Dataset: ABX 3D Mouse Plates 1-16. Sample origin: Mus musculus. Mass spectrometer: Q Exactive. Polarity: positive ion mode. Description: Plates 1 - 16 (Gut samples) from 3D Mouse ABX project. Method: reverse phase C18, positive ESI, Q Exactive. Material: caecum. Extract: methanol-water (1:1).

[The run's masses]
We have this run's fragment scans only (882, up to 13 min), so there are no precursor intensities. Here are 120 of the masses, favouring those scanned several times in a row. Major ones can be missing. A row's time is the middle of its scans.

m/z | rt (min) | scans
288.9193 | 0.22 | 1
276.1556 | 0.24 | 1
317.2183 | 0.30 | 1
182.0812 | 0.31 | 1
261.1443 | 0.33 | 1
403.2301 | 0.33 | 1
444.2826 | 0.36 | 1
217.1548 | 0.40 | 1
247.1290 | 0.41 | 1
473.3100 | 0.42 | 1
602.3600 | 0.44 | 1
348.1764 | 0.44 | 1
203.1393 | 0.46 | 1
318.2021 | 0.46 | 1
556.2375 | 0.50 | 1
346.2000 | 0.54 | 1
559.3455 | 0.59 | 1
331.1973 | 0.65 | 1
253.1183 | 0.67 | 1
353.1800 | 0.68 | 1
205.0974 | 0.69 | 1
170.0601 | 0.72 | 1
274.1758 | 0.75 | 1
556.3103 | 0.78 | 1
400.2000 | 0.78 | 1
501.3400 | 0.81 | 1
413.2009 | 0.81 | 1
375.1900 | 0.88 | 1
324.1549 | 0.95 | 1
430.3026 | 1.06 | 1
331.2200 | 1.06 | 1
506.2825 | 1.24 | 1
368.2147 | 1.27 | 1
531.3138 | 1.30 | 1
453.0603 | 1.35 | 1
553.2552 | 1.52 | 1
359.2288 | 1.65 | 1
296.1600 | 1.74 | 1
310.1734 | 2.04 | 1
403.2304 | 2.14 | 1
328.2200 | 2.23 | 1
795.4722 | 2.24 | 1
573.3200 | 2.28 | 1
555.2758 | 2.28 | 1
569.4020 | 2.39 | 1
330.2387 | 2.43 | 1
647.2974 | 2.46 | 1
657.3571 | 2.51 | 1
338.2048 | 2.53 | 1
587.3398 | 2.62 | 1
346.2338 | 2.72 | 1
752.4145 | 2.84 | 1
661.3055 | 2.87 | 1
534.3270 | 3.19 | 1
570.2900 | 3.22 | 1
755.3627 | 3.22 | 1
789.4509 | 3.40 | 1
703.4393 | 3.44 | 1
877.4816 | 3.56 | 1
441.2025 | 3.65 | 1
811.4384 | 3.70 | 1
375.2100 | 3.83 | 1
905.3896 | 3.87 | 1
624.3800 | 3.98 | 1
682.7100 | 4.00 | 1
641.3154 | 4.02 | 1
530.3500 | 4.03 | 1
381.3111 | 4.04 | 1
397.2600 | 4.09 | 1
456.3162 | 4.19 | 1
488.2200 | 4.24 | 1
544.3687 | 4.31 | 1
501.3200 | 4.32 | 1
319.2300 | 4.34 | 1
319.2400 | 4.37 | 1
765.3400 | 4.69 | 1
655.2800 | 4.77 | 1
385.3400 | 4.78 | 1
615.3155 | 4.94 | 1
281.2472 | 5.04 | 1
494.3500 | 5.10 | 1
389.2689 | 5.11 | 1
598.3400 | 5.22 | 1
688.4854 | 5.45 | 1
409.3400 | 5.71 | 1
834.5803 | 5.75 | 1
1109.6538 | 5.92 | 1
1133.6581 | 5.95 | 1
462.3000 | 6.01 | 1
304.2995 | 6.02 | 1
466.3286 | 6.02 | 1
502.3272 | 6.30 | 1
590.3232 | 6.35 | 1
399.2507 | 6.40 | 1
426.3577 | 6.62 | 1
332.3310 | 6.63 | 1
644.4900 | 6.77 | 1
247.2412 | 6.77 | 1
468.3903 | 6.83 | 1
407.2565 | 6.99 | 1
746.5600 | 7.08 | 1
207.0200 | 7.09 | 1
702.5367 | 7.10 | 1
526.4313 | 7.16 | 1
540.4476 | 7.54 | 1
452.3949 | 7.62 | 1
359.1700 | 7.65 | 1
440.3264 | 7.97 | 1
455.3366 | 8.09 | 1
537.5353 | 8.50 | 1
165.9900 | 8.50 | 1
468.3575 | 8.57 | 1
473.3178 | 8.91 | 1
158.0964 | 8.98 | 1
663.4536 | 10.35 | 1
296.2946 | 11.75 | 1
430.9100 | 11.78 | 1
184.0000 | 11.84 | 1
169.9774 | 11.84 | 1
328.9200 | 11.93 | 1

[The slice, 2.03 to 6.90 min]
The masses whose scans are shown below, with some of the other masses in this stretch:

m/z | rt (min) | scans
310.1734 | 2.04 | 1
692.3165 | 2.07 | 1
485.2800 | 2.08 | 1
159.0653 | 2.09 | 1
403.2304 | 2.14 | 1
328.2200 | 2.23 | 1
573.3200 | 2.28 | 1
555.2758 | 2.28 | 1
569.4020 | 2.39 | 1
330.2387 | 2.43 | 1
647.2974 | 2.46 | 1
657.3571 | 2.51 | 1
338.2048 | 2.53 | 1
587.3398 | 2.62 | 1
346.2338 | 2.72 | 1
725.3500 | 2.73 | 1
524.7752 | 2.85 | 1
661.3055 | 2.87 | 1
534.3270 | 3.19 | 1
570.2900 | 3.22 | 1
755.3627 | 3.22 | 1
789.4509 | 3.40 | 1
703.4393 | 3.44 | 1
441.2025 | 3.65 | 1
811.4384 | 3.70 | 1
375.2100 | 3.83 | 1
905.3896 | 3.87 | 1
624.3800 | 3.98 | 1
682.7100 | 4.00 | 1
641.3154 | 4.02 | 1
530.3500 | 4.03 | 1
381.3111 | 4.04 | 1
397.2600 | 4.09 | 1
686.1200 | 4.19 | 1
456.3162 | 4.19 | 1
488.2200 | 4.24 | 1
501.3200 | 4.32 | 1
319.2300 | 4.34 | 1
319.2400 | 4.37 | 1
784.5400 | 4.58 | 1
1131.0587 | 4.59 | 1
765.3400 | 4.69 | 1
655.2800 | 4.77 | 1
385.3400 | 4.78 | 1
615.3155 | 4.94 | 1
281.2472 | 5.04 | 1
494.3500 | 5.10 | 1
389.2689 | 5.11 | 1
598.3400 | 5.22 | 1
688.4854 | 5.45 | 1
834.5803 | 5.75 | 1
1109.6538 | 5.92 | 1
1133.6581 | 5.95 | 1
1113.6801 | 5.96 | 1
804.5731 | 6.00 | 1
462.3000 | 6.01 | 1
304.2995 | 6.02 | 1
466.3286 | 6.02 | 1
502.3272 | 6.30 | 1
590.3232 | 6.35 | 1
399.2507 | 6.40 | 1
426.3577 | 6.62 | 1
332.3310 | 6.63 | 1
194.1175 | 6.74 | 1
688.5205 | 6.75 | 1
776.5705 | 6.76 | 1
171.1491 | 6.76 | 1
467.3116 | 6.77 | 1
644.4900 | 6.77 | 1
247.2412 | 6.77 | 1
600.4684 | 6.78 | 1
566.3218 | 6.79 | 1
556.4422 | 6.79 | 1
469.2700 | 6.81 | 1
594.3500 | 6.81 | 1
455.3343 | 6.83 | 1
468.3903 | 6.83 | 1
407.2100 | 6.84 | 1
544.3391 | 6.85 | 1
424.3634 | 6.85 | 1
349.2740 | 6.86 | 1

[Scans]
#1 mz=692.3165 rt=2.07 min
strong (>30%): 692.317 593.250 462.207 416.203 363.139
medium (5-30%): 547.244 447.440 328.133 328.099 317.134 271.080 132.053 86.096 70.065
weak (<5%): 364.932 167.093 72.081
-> Tentative composition C28H47N9NaO8S+.
Peak assignments:
70.065 C4H8N+
72.081 C4H10N+
86.096 C5H12N+
132.053 C5H7N3Na+
167.093 C7H11N4O+
692.317 C28H47N9NaO8S+ precursor

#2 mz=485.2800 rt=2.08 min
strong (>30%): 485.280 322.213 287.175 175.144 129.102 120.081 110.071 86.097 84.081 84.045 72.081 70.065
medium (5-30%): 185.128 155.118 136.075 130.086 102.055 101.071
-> Candidate ion formulas, none certain: C23H41N4O5S+, score 0.08. Low-mass fragments fit 155.118 C8H15N2O+, 129.102 C6H13N2O+, 120.081 C8H10N+, 110.071 C5H8N3+, 102.055 C4H8NO2+, 101.071 C4H9N2O+, 86.097 C5H12N+, 84.081 C5H10N+, 84.045 C4H6NO+, 72.081 C4H10N+, 70.065 C4H8N+. Often a marker: 120.081 (phenylalanine immonium), 110.071 (histidine immonium), 84.081 (lysine or pipecolate immonium); isomers are possible.

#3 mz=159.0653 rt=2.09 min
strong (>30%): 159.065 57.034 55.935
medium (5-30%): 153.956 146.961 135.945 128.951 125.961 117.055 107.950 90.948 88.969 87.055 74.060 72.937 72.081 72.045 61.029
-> Tentative composition C7H11O4+.

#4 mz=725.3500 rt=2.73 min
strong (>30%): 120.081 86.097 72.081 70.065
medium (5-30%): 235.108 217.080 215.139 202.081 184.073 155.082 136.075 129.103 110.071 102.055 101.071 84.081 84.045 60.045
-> Low-mass fragments fit 155.082 C7H11N2O2+, 129.103 C6H13N2O+, 120.081 C8H10N+, 110.071 C5H8N3+, 102.055 C4H8NO2+, 101.071 C4H9N2O+, 86.097 C5H12N+, 84.081 C5H10N+, 84.045 C4H6NO+, 72.081 C4H10N+, 70.065 C4H8N+, 60.045 C2H6NO+. Often a marker: 120.081 (phenylalanine immonium), 84.045 (glutamate or glutamine fragment), 70.065 (proline immonium); isomers are possible.

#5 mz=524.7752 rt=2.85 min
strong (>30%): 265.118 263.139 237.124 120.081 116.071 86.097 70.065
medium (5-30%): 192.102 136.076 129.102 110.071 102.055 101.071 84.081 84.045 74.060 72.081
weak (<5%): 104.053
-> Low-mass fragments fit 136.076 C8H10NO+, 129.102 C6H13N2O+, 120.081 C8H10N+, 116.071 C5H10NO2+, 110.071 C5H8N3+, 102.055 C4H8NO2+, 101.071 C4H9N2O+, 86.097 C5H12N+, 84.081 C5H10N+, 84.045 C4H6NO+, 74.060 C3H8NO+, 72.081 C4H10N+, 70.065 C4H8N+. Often a marker: 136.076 (tyrosine immonium), 120.081 (phenylalanine immonium), 86.097 (leucine or isoleucine immonium); isomers are possible.

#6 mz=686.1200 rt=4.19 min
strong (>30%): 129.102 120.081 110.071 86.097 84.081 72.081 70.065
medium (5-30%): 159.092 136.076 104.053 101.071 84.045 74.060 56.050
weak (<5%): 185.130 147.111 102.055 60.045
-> Low-mass fragments fit 159.092 C10H11N2+, 136.076 C8H10NO+, 120.081 C8H10N+, 110.071 C5H8N3+, 101.071 C4H9N2O+, 86.097 C5H12N+, 84.081 C5H10N+, 84.045 C4H6NO+, 74.060 C3H8NO+, 72.081 C4H10N+, 70.065 C4H8N+, 56.050 C3H6N+. Often a marker: 136.076 (tyrosine immonium), 120.081 (phenylalanine immonium), 110.071 (histidine immonium); isomers are possible.

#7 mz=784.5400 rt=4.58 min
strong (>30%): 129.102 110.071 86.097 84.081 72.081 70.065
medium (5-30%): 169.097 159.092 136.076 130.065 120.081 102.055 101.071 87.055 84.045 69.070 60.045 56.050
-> Low-mass fragments fit 159.092 C10H11N2+, 136.076 C8H10NO+, 130.065 C9H8N+, 129.102 C6H13N2O+, 120.081 C8H10N+, 110.071 C5H8N3+, 102.055 C4H8NO2+, 101.071 C4H9N2O+, 87.055 C3H7N2O+, 86.097 C5H12N+, 84.081 C5H10N+, 84.045 C4H6NO+, 72.081 C4H10N+, 70.065 C4H8N+, 69.070 C5H9+, 60.045 C2H6NO+, 56.050 C3H6N+. Often a marker: 136.076 (tyrosine immonium), 120.081 (phenylalanine immonium), 110.071 (histidine immonium); isomers are possible.

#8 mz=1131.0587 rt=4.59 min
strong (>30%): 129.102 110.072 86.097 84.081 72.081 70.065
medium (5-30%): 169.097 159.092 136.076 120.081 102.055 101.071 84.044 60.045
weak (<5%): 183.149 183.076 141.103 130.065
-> Low-mass fragments fit 159.092 C10H11N2+, 136.076 C8H10NO+, 120.081 C8H10N+, 110.072 C5H8N3+, 102.055 C4H8NO2+, 101.071 C4H9N2O+, 86.097 C5H12N+, 84.081 C5H10N+, 84.044 C4H6NO+, 72.081 C4H10N+, 70.065 C4H8N+, 60.045 C2H6NO+. Often a marker: 159.092 (tryptophan immonium), 136.076 (tyrosine immonium), 120.081 (phenylalanine immonium); isomers are possible.

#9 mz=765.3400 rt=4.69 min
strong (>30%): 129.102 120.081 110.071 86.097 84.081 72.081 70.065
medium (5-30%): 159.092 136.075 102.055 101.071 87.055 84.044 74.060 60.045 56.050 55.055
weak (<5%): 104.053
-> Low-mass fragments fit 159.092 C10H11N2+, 129.102 C6H13N2O+, 120.081 C8H10N+, 110.071 C5H8N3+, 102.055 C4H8NO2+, 101.071 C4H9N2O+, 87.055 C3H7N2O+, 86.097 C5H12N+, 84.081 C5H10N+, 84.044 C4H6NO+, 74.060 C3H8NO+, 72.081 C4H10N+, 70.065 C4H8N+, 60.045 C2H6NO+, 56.050 C3H6N+, 55.055 C4H7+. Often a marker: 120.081 (phenylalanine immonium), 110.071 (histidine immonium), 86.097 (leucine or isoleucine immonium); isomers are possible.

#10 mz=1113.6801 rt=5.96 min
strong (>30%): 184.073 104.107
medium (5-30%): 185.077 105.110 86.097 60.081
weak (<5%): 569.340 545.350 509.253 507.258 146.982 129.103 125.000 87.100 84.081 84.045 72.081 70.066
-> Probably LPC 20:3, C28H52NO7P, as [2M+Na]+. This ion alone may not settle the call.
Peak assignments:
60.081 C3H10N+
86.097 C5H12N+
104.107 C5H14NO+

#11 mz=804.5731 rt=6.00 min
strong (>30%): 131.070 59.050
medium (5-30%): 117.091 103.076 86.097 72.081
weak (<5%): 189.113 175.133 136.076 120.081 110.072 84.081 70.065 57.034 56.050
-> Tentative composition C39H82NO15+.
Candidates for C39H78O15 [M+NH4]+, with the chance of each:
11% CC(O)COC(C)COC(C)COC(C)COC(C)COC(C)COC(C)COC(C)COC(C)COC(C)COC(C)COC(C)COC(C)C(=O)O (in silico)
6% CC(O)COC(C)COC(C)COC(C)COC(C)COC(C)COC(C)COC(C)COC(C)COC(C)COC(C)COC(C)COCCC(=O)O
83% other
Peak assignments:
59.050 C3H7O+
103.076 C5H11O2+
117.091 C6H13O2+
131.070 C6H11O3+

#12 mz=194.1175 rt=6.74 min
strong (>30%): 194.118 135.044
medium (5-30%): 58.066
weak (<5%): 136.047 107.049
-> [M]+ of C11H16NO2; best candidate, uncertain: (4-carboxyphenyl)methyl-trimethylazanium, C[N+](C)(C)Cc1ccc(C(=O)O)cc1.
Candidates for C11H16NO2 [M]+, with the chance of each:
58% (4-carboxyphenyl)methyl-trimethylazanium, C[N+](C)(C)Cc1ccc(C(=O)O)cc1
6% (3-carboxyphenyl)methyl-trimethylazanium, C[N+](C)(C)Cc1cccc(C(=O)O)c1
36% other
Peak assignments:
58.066 C3H8N+
135.044 C8H7O2+
194.118 C11H16NO2+ precursor

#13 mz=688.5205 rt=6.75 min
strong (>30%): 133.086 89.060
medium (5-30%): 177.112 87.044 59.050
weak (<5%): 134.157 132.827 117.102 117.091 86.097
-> C34H74NO12+; most likely C34H70O12 as [M+NH4]+. No structure assigned. Likely class: Organooxygen compounds.
Candidates for C34H70O12 [M+NH4]+, with the chance of each:
36% CCCCCCCCCCCCOCCOCCOCCOCCOCCOCCOCCOCCOCCOCCOCCO
4% CCCCCCCCCCC(C)OCCOCCOCCOCCOCCOCCOCCOCCOCCOCCOCCO (in silico)
60% other
Peak assignments:
59.050 C3H7O+
87.044 C4H7O2+
89.060 C4H9O2+
133.086 C6H13O3+
177.112 C8H17O4+

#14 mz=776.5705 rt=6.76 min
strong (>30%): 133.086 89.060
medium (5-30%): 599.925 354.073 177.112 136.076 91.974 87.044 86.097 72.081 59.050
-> Tentative composition C38H82NO14+.
Peak assignments:
59.050 C3H7O+
87.044 C4H7O2+
89.060 C4H9O2+
133.086 C6H13O3+
177.112 C8H17O4+

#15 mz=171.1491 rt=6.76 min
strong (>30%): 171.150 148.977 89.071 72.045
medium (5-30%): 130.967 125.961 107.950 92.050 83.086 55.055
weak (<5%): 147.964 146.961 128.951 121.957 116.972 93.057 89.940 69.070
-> [M+H]+ of C9H18N2O; best candidate, uncertain: 3-Cyclohexyl-1,1-dimethylurea, CN(C)C(=O)NC1CCCCC1.
Candidates for C9H18N2O [M+H]+, with the chance of each:
57% 3-Cyclohexyl-1,1-dimethylurea, CN(C)C(=O)NC1CCCCC1
43% other
Peak assignments:
55.055 C4H7+
72.045 C3H6NO+
83.086 C6H11+
89.071 C3H9N2O+
92.050 C6H6N+
171.150 C9H19N2O+ precursor

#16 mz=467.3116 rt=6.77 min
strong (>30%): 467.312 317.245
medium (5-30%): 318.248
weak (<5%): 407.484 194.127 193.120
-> Tentative composition C28H44NaO4+. This scan alone may not settle the call.
Peak assignments:
193.120 C10H18NaO2+
317.245 C19H34NaO2+
467.312 C28H44NaO4+ precursor

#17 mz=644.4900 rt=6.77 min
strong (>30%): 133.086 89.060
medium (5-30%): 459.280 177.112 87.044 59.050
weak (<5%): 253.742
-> C32H70NO11+; most likely C32H66O11 as [M+NH4]+. No structure assigned. Likely class: Organooxygen compounds.
Candidates for C32H66O11 [M+NH4]+, with the chance of each:
37% CCCCCCCCCCCCOCCOCCOCCOCCOCCOCCOCCOCCOCCOCCO
6% CC(C)CC(C)CC(CC(C)C)OCCOCCOCCOCCOCCOCCOCCOCCOCCOCCO
4% CCCCCCCCCCC(C)OCCOCCOCCOCCOCCOCCOCCOCCOCCOCCO (in silico)
53% other
Peak assignments:
59.050 C3H7O+
87.044 C4H7O2+
89.060 C4H9O2+
133.086 C6H13O3+
177.112 C8H17O4+
459.280 C20H43O11+

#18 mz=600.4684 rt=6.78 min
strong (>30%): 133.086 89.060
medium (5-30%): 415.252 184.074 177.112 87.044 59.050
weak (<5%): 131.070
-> Likely Polidocanol, CCCCCCCCCCCCOCCOCCOCCOCCOCCOCCOCCOCCOCCO or a close isomer (C30H62O10, [M+NH4]+). Likely class: Organooxygen compounds.
Peak assignments:
59.050 C3H7O+
87.044 C4H7O2+
89.060 C4H9O2+
133.086 C6H13O3+
177.112 C8H17O4+

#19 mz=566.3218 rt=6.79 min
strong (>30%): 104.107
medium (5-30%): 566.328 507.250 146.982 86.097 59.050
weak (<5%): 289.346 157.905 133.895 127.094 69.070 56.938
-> A weak lead: LPC 20:4, C28H50NO7P, [M+Na]+.
Peak assignments:
59.050 C3H7O+
86.097 C5H12N+
104.107 C5H14NO+
146.982 C2H5NaO4P+
507.250 C25H41NaO7P+
566.328 C28H50NNaO7P+ precursor

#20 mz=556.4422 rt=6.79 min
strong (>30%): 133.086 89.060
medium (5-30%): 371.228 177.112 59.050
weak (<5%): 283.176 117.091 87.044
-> Likely Octaethylene glycol monododecyl ether, CCCCCCCCCCCCOCCOCCOCCOCCOCCOCCOCCOCCO or a close isomer (C28H58O9, [M+NH4]+). Likely class: Organooxygen compounds.
Peak assignments:
59.050 C3H7O+
87.044 C4H7O2+
89.060 C4H9O2+
133.086 C6H13O3+
177.112 C8H17O4+
371.228 C16H35O9+

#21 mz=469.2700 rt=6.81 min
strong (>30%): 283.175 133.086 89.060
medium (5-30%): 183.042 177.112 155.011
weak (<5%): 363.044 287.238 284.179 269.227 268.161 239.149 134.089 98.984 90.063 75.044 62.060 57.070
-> Tentative composition C23H43NaO6P+. This ion alone may not settle the call.

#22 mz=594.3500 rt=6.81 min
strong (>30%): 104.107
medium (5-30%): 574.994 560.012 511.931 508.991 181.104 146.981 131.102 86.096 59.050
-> A weak lead: LPC 22:4, C30H54NO7P, [M+Na]+.
Peak assignments:
59.050 C3H7O+
86.096 C5H12N+
104.107 C5H14NO+
146.981 C2H5NaO4P+

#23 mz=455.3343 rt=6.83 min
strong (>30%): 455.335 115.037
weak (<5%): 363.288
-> C24H48NaO6+; most likely C24H48O6 as [M+Na]+. No structure assigned.
Peak assignments:
115.037 C3H8NaO3+
363.288 C21H40NaO3+
455.335 C24H48NaO6+ precursor

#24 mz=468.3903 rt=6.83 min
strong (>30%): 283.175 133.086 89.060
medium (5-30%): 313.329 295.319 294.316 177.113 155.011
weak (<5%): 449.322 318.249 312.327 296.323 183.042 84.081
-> C24H54NO7+; most likely C24H50O7 as [M+NH4]+. No structure assigned. Likely class: Organooxygen compounds.
Candidates for C24H50O7 [M+NH4]+, with the chance of each:
15% Hexaethylene glycol monododecyl ether, CCCCCCCCCCCCOCCOCCOCCOCCOCCOCCO
5% CCCCCCCCCCC(C)OCCOCCOCCOCCOCCOCCO (in silico)
4% CCCCCCCC(CCCC)OCCOCCOCCOCCOCCOCCO
76% other
Peak assignments:
283.175 C12H27O7+

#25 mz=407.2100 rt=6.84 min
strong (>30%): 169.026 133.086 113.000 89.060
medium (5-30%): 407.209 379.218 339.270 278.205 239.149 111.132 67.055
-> Low-mass fragments fit 89.060 C4H9O2+, 67.055 C5H7+. Often a marker: 89.060 (polyethylene glycol unit); isomers are possible.

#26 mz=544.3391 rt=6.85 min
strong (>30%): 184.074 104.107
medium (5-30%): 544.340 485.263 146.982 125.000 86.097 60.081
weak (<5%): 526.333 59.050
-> Elutes with scan 19, and the two masses fit one molecule, C28H50NO7P, as [M+Na]+ there and [M+H]+ here. A weak lead: LPC 20:4, C28H50NO7P, [M+H]+.
Peak assignments:
60.081 C3H10N+
86.097 C5H12N+
104.107 C5H14NO+
125.000 C2H6O4P+
184.074 C5H15NO4P+
544.340 C28H51NO7P+ precursor

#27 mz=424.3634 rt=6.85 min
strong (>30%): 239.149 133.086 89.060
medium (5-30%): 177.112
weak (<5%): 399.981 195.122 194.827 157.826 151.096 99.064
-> Likely Laureth-5, CCCCCCCCCCCCOCCOCCOCCOCCOCCO or a close isomer (C22H46O6, [M+NH4]+). Likely class: Organooxygen compounds.
Candidates for C22H46O6 [M+NH4]+, with the chance of each:
49% Laureth-5, CCCCCCCCCCCCOCCOCCOCCOCCOCCO
17% CCCCCCCCCCC(C)OCCOCCOCCOCCOCCO
9% CCCCCCCCCC(CC)OCCOCCOCCOCCOCCO
4% CCCCCCCC(CCCC)OCCOCCOCCOCCOCCO
21% other
Peak assignments:
239.149 C10H23O6+

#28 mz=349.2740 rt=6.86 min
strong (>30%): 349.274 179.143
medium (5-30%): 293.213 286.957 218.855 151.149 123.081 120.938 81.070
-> Tentatively 12,15-Epoxy-13,14-dimethyleicosa-10,12,14-trienoic acid, CCCCCc1oc(C=CCCCCCCCCC(=O)O)c(C)c1C or a related isomer (C22H36O3, [M+H]+).
Candidates for C22H36O3 [M+H]+, with the chance of each:
38% 12,15-Epoxy-13,14-dimethyleicosa-10,12,14-trienoic acid, CCCCCc1oc(C=CCCCCCCCCC(=O)O)c(C)c1C
62% other
Peak assignments:
81.070 C6H9+
123.081 C8H11O+
151.149 C11H19+
179.143 C12H19O+
349.274 C22H37O3+ precursor

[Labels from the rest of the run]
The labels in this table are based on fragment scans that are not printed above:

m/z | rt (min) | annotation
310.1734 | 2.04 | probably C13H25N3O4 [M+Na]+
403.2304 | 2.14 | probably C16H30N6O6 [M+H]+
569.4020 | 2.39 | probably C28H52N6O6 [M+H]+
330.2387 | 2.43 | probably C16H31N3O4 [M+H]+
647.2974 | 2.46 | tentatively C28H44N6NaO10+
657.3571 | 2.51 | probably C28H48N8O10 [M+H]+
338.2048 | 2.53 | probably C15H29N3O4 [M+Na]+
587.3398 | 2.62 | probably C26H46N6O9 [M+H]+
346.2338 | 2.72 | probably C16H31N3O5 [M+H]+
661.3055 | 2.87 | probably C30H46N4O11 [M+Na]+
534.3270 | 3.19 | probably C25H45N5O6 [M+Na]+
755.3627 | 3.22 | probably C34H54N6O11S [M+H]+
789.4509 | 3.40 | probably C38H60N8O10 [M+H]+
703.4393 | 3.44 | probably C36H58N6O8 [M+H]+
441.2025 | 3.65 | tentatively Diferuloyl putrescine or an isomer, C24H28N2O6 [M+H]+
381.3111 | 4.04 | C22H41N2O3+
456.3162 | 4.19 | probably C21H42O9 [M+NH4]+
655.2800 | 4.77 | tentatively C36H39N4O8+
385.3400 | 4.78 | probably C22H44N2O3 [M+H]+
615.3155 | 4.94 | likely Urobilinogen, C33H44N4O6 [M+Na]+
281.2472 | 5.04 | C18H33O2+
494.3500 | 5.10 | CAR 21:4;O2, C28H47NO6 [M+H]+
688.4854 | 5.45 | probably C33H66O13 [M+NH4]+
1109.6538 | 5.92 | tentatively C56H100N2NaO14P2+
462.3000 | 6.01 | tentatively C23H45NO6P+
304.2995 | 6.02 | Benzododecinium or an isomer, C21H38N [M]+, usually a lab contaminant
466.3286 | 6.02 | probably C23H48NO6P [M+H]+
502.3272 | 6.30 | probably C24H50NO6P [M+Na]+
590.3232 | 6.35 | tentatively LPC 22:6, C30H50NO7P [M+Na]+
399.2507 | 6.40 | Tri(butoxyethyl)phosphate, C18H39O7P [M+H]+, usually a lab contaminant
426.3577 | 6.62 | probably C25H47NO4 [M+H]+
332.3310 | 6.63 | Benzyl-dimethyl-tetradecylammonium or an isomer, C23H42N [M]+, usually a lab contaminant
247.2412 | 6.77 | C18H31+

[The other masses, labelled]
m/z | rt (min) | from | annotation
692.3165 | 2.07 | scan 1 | tentatively C28H47N9NaO8S+
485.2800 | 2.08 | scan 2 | unlabelled
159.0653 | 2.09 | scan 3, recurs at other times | tentatively C7H11O4+ (perhaps background, or a peak's tail)
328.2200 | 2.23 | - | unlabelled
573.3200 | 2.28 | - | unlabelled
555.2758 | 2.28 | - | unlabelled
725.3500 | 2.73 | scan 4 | unlabelled
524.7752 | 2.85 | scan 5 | unlabelled
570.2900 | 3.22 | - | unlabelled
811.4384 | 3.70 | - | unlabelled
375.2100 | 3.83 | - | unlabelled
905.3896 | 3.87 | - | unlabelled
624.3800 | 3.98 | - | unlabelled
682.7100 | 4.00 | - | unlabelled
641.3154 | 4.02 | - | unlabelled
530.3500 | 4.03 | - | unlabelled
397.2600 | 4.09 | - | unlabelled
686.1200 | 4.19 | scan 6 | unlabelled
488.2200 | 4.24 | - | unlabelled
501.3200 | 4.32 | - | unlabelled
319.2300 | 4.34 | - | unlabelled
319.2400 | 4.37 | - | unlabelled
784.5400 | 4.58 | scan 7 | unlabelled
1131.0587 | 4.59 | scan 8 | unlabelled
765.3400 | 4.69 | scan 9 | unlabelled
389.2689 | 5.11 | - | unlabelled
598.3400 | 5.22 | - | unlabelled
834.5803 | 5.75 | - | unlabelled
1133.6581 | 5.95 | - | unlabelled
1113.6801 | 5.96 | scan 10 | likely LPC 20:3, C28H52NO7P [2M+Na]+
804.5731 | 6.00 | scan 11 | tentatively C39H82NO15+
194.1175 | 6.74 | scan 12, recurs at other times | tentatively (4-carboxyphenyl)methyl-trimethylazanium, C11H16NO2 [M]+, usually a lab contaminant (perhaps background, or a peak's tail)
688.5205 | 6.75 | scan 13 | probably C34H70O12 [M+NH4]+
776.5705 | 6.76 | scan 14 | tentatively C38H82NO14+
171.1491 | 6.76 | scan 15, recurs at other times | tentatively 3-Cyclohexyl-1,1-dimethylurea, C9H18N2O [M+H]+ (perhaps background, or a peak's tail)
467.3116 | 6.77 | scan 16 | tentatively C28H44NaO4+
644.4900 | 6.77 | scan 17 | probably C32H66O11 [M+NH4]+
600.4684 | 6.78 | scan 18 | likely Polidocanol or an isomer, C30H62O10 [M+NH4]+, usually a lab contaminant
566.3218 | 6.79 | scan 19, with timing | probably [M+Na]+ of the molecule that gives 544.3391 (tentatively LPC 20:4)
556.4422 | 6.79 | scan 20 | likely Octaethylene glycol monododecyl ether or an isomer, C28H58O9 [M+NH4]+, usually a lab contaminant
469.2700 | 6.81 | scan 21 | tentatively C23H43NaO6P+
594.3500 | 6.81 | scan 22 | tentatively LPC 22:4, C30H54NO7P [M+Na]+
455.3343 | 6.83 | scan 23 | probably C24H48O6 [M+Na]+
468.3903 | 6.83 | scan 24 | probably C24H50O7 [M+NH4]+, in a PEG-type series, so probably a contaminant
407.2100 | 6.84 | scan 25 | unlabelled
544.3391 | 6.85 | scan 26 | tentatively LPC 20:4, C28H50NO7P [M+H]+
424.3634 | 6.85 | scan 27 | likely Laureth-5 or an isomer, C22H46O6 [M+NH4]+, usually a lab contaminant
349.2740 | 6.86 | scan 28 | tentatively 12,15-Epoxy-13,14-dimethyleicosa-10,12,14-trienoic acid or an isomer, C22H36O3 [M+H]+

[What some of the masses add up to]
- At 6.85 min, 2 masses probably come from one molecule, tentatively LPC 20:4 (C28H50NO7P): 544.3391 [M+H]+ and 566.3218 [M+Na]+.